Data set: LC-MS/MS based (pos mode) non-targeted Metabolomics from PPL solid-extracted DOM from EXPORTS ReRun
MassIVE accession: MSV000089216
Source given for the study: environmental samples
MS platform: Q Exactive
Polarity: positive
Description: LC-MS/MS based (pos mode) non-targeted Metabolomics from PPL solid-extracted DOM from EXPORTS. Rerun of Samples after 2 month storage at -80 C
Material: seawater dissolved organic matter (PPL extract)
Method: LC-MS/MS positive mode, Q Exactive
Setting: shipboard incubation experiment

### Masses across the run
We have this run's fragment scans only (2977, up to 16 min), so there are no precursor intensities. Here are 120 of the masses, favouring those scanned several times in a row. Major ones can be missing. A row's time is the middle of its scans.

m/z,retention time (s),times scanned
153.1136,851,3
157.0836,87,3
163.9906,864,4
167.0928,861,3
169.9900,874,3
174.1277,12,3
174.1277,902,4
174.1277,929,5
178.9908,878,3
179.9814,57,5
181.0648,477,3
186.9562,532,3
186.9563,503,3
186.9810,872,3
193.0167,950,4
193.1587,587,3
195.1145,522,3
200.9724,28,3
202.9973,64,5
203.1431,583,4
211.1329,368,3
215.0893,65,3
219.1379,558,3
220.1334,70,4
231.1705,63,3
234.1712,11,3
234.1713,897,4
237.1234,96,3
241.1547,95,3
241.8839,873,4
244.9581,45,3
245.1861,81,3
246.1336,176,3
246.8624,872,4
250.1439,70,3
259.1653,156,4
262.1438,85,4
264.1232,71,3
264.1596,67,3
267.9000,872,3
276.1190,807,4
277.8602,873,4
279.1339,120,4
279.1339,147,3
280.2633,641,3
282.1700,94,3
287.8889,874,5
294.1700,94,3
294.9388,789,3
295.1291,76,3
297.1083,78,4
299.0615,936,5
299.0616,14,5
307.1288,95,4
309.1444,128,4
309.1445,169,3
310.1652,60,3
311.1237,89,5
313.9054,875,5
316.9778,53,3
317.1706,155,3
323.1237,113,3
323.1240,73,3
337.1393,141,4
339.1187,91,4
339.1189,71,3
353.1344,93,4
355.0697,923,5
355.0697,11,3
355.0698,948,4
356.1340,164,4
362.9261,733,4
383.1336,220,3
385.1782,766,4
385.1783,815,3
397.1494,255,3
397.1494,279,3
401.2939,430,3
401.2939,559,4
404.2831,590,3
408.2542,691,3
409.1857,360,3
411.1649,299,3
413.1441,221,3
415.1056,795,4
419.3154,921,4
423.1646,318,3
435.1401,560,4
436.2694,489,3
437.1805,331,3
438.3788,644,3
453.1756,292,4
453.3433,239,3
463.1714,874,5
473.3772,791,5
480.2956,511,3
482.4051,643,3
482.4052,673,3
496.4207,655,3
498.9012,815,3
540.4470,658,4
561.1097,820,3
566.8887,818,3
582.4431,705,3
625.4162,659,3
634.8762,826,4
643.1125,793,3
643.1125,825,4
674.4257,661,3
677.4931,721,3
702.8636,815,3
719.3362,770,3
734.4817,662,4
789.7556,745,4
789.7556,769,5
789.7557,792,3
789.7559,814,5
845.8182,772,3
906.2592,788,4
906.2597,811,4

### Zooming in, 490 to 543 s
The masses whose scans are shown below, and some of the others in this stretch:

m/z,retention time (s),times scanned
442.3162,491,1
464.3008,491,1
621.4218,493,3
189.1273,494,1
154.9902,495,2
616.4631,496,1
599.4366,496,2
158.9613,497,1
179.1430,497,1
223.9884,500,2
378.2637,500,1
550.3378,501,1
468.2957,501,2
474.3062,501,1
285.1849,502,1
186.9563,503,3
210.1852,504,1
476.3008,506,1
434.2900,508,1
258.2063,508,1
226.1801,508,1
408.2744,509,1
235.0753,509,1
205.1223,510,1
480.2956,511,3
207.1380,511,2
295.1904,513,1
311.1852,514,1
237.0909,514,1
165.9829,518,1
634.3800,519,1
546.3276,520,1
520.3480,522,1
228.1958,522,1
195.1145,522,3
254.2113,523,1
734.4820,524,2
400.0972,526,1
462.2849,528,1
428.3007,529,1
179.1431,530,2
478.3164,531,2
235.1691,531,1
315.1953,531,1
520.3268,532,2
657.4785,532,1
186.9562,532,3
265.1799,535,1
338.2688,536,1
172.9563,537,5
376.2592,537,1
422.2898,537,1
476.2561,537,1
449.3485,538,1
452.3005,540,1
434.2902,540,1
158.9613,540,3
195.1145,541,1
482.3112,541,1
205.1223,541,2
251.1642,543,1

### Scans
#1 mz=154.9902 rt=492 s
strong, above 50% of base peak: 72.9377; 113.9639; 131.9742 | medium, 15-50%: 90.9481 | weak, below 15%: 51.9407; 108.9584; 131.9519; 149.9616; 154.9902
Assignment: Reads as inorganic or metal-containing ion. (p = 0.80)

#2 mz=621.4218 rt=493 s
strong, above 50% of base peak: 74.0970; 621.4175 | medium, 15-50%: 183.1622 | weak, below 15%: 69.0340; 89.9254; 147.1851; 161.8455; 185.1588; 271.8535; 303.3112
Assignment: Small ions: 74.0970 C4H12N+, 69.0340 C4H5O+.

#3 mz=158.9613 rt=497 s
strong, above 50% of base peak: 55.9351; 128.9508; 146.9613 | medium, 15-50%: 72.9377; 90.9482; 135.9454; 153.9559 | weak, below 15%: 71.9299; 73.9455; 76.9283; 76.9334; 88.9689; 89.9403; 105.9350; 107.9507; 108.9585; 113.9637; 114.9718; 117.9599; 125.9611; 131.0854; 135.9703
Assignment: Reads as salt cluster ion. (p = 0.80)

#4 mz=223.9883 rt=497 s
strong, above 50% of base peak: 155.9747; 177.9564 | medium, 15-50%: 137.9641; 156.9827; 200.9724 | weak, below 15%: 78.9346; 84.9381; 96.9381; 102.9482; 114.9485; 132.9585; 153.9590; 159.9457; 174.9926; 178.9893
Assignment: Reads as inorganic or metal-containing ion. (p = 0.80)

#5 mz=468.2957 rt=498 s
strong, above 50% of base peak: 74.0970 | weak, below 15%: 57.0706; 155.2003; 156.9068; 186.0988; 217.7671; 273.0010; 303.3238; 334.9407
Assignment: Ranked ion formulas (unconfirmed): C25H42NO7+ 0.23. Small ions: 74.0970 C4H12N+.

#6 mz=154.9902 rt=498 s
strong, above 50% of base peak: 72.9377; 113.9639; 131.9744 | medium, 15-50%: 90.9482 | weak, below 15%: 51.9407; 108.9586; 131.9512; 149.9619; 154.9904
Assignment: Reads as inorganic or metal-containing ion. (p = 0.80)

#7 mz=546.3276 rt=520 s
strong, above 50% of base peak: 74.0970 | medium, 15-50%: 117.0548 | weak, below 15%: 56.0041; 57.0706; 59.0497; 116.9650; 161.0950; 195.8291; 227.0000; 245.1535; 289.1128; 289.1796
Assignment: Ranked ion formulas (unconfirmed): C27H48NO10+ 0.66. If C27H48NO10+: peaks explained: 245.1535 C16H21O2+, 117.0548 C5H9O3+, 59.0497 C3H7O+, 57.0706 C4H9+.

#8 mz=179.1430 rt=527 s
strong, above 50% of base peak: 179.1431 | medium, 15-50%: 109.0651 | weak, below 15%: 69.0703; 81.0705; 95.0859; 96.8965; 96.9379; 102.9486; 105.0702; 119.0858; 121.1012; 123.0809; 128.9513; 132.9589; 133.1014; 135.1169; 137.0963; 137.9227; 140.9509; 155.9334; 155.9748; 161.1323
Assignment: Ion C12H19O+, likely [M+H]+ of C12H18O; structure open. (p = 0.84).
Peak formulas, by exact mass:
- 69.0703 = C5H9+
- 81.0705 = C6H9+
- 95.0859 = C7H11+
- 105.0702 = C8H9+
- 109.0651 = C7H9O+
- 119.0858 = C9H11+
- 121.1012 = C9H13+
- 123.0809 = C8H11O+
- 133.1014 = C10H13+
- 135.1169 = C10H15+
- 137.0963 = C9H13O+
- 161.1323 = C12H17+
- 179.1431 = C12H19O+ precursor

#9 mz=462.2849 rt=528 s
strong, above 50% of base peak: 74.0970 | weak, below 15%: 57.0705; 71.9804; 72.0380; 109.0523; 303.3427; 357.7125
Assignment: Best ion formula, uncertain: C26H40NO6+. This scan alone may not settle the call. (p = 0.73).
Peak formulas, by exact mass:
- 57.0705 = C4H9+
- 74.0970 = C4H12N+

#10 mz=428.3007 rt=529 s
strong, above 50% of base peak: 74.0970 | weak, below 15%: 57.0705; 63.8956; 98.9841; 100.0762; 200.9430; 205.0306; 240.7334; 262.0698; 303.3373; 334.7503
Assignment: Best ion formula, uncertain: C23H42NO6+. This scan alone may not settle the call. (p = 0.90).
Peak formulas, by exact mass:
- 57.0705 = C4H9+
- 74.0970 = C4H12N+
- 100.0762 = C5H10NO+

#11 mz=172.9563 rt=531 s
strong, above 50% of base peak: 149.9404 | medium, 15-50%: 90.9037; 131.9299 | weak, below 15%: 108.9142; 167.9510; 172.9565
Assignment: Reads as inorganic or metal-containing ion. (p = 0.80)

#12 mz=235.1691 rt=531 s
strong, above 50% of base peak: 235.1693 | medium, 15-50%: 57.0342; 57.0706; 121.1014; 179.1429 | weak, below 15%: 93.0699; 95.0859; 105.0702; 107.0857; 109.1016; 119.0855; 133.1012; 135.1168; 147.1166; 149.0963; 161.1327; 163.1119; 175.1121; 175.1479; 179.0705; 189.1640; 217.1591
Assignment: Ion C15H23O2+, likely [M+H]+ of C15H22O2; structure open. (p = 0.88).
Peak formulas, by exact mass:
- 57.0342 = C3H5O+
- 57.0706 = C4H9+
- 93.0699 = C7H9+
- 95.0859 = C7H11+
- 105.0702 = C8H9+
- 107.0857 = C8H11+
- 109.1016 = C8H13+
- 119.0855 = C9H11+
- 121.1014 = C9H13+
- 133.1012 = C10H13+
- 135.1168 = C10H15+
- 147.1166 = C11H15+
- 149.0963 = C10H13O+
- 161.1327 = C12H17+
- 163.1119 = C11H15O+
- 175.1121 = C12H15O+
- 175.1479 = C13H19+
- 179.1429 = C12H19O+
- 189.1640 = C14H21+
- 217.1591 = C15H21O+
- 235.1693 = C15H23O2+ precursor

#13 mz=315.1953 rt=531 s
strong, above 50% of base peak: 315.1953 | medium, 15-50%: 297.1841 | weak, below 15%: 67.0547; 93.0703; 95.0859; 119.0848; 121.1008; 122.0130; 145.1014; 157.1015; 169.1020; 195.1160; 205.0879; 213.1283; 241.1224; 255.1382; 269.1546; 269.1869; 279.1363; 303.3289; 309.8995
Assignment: The ion is C20H27O3+. (p = 0.98).
Peak formulas, by exact mass:
- 67.0547 = C5H7+
- 93.0703 = C7H9+
- 95.0859 = C7H11+
- 119.0848 = C9H11+
- 121.1008 = C9H13+
- 145.1014 = C11H13+
- 157.1015 = C12H13+
- 169.1020 = C13H13+
- 213.1283 = C15H17O+
- 241.1224 = C16H17O2+
- 255.1382 = C17H19O2+
- 269.1546 = C18H21O2+
- 315.1953 = C20H27O3+ precursor

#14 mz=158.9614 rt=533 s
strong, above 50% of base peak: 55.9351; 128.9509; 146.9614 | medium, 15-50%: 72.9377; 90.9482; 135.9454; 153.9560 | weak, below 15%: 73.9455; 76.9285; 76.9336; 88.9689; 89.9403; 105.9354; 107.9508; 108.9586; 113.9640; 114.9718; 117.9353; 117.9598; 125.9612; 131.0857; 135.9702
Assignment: Reads as salt cluster ion. (p = 0.80)

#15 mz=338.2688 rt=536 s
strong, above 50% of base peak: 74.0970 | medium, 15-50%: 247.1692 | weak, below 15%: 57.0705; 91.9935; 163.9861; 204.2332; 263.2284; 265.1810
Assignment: The ion is C20H36NO3+. (p = 0.99).
Peak formulas, by exact mass:
- 57.0705 = C4H9+
- 74.0970 = C4H12N+

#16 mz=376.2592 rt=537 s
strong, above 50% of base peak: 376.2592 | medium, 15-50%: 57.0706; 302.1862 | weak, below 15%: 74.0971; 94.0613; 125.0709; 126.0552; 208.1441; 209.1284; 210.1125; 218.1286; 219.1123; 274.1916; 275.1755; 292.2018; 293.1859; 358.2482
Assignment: Likely CC(C)(C)C(=O)Nc1cc(NC(=O)C(C)(C)C)cc(NC(=O)C(C)(C)C)c1 (C21H33N3O3, [M+H]+). (p = 0.75). Likely class: Benzene and substituted derivatives.
Peak formulas, by exact mass:
- 57.0706 = C4H9+ from *C(C)(C)C
- 74.0971 = C4H12N+
- 125.0709 = C6H9N2O+
- 126.0552 = C6H8NO2+
- 208.1441 = C11H18N3O+
- 209.1284 = C11H17N2O2+
- 210.1125 = C11H16NO3+
- 218.1286 = C12H16N3O+
- 219.1123 = C12H15N2O2+
- 275.1755 = C16H23N2O2+ from *c1cc(NC(=O)C(C)(C)C)cc(NC(=O)C(C)(C)C)c1
- 292.2018 = C16H26N3O2+ from *Nc1cc(NC(=O)C(C)(C)C)cc(NC(=O)C(C)(C)C)c1
- 293.1859 = C16H25N2O3+
- 302.1862 = C17H24N3O2+
- 376.2592 = C21H34N3O3+ precursor
Possible structures for C21H33N3O3 [M+H]+ (probability):
- CC(C)(C)C(=O)Nc1cc(NC(=O)C(C)(C)C)cc(NC(=O)C(C)(C)C)c1, p=0.75
- something else, p=0.25

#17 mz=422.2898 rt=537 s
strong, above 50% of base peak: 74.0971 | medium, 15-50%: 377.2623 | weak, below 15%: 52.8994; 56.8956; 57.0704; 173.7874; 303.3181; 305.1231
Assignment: Best ion formula, uncertain: C24H40NO5+. This scan alone may not settle the call. (p = 0.85).
Peak formulas, by exact mass:
- 57.0704 = C4H9+
- 74.0971 = C4H12N+

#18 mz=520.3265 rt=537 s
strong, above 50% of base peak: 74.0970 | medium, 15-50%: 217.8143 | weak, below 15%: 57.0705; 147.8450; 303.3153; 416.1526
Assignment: Ranked ion formulas (unconfirmed): C29H46NO7+ 0.18. Small ions: 74.0970 C4H12N+.

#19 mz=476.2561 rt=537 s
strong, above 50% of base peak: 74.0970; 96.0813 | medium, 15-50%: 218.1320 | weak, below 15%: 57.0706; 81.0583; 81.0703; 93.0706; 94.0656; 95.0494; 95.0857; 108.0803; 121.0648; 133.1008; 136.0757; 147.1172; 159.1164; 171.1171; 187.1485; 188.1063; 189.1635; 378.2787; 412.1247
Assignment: Small ions: 147.1172 C11H15+, 136.0757 C8H10NO+, 121.0648 C8H9O+, 96.0813 C6H10N+, 95.0494 C6H7O+, 94.0656 C6H8N+, 74.0970 C4H12N+.

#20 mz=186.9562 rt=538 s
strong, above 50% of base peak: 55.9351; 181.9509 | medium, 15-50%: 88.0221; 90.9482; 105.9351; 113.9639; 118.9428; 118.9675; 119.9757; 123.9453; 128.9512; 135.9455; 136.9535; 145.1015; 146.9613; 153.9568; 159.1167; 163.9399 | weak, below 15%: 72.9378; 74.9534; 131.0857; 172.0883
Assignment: Reads as inorganic or metal-containing ion. (p = 0.80)

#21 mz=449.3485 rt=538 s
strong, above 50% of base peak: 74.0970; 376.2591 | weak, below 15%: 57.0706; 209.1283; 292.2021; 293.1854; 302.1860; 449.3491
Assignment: Ranked ion formulas (unconfirmed): C25H45N4O3+ 0.69. Top candidate: [M+H]+ of C25H44N4O3. If C25H45N4O3+: assigned ions: 376.2591 C21H34N3O3+, 74.0970 C4H12N+, 57.0706 C4H9+.

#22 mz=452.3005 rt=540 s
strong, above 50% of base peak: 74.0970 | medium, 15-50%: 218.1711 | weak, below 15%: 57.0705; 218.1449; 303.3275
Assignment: Best ion formula, uncertain: C25H42NO6+. This scan alone may not settle the call. (p = 0.84).
Peak formulas, by exact mass:
- 57.0705 = C4H9+
- 74.0970 = C4H12N+

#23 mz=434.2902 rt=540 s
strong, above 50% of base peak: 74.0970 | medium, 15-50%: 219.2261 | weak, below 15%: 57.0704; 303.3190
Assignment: Best ion formula, uncertain: C25H40NO5+. This ion alone may not settle the call. (p = 0.73).
Peak formulas, by exact mass:
- 57.0704 = C4H9+
- 74.0970 = C4H12N+

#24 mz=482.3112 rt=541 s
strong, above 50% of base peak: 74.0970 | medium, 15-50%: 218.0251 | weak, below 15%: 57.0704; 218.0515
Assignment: Best ion formula, uncertain: C26H44NO7+. This ion alone may not settle the call. (p = 0.86).
Peak formulas, by exact mass:
- 57.0704 = C4H9+
- 74.0970 = C4H12N+

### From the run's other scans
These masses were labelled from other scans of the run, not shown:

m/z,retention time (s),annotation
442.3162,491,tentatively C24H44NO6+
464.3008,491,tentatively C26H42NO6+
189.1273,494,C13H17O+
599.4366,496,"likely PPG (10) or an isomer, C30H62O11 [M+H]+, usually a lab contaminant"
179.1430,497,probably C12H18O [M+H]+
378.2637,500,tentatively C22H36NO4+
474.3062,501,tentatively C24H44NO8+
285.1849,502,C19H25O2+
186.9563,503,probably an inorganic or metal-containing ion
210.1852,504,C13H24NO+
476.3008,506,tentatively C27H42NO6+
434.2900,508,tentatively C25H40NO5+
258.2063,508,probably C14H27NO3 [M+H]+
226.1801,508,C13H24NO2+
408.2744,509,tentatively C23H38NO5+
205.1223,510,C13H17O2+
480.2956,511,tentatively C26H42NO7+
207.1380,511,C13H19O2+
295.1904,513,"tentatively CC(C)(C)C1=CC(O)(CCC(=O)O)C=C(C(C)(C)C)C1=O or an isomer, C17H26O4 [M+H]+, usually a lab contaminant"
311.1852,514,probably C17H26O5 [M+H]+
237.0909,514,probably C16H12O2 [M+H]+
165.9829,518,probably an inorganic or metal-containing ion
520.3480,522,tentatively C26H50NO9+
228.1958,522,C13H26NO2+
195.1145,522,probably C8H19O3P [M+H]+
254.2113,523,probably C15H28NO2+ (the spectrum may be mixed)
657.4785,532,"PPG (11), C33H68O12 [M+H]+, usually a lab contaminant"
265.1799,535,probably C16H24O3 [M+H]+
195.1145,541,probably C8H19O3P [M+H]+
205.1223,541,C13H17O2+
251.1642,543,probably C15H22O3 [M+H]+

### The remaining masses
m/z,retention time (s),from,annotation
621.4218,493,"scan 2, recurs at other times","unknown (perhaps background, or a peak's tail)"
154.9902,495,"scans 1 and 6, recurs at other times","probably an inorganic or metal-containing ion (perhaps background, or a peak's tail)"
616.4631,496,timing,"probably [M+NH4]+ of the molecule that gives 599.4366 (likely PPG (10) or an isomer), usually a lab contaminant"
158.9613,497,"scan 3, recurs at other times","probably a salt cluster ion (perhaps background, or a peak's tail)"
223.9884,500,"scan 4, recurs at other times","probably an inorganic or metal-containing ion (perhaps background, or a peak's tail)"
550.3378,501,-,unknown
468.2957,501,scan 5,unknown
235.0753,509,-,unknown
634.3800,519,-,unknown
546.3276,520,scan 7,unknown
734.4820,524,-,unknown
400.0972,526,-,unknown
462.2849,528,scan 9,tentatively C26H40NO6+
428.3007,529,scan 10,tentatively C23H42NO6+
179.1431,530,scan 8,probably C12H18O [M+H]+
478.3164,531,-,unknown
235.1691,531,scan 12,probably C15H22O2 [M+H]+
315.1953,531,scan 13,C20H27O3+
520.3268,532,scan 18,unknown
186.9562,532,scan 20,probably an inorganic or metal-containing ion
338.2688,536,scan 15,C20H36NO3+
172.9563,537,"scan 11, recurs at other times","probably an inorganic or metal-containing ion (perhaps background, or a peak's tail)"
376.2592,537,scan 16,"likely CC(C)(C)C(=O)Nc1cc(NC(=O)C(C)(C)C)cc(NC(=O)C(C)(C)C)c1, C21H33N3O3 [M+H]+, usually a lab contaminant"
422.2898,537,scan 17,tentatively C24H40NO5+
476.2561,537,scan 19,unknown
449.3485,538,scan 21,unknown
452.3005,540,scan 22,tentatively C25H42NO6+
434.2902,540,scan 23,tentatively C25H40NO5+
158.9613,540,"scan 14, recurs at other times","probably a salt cluster ion (perhaps background, or a peak's tail)"
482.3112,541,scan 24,tentatively C26H44NO7+

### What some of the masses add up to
- At 496 s, 2 masses probably come from one molecule, likely PPG (10) or an isomer (C30H62O11), usually a lab contaminant: 599.4366 [M+H]+ and 616.4631 [M+NH4]+.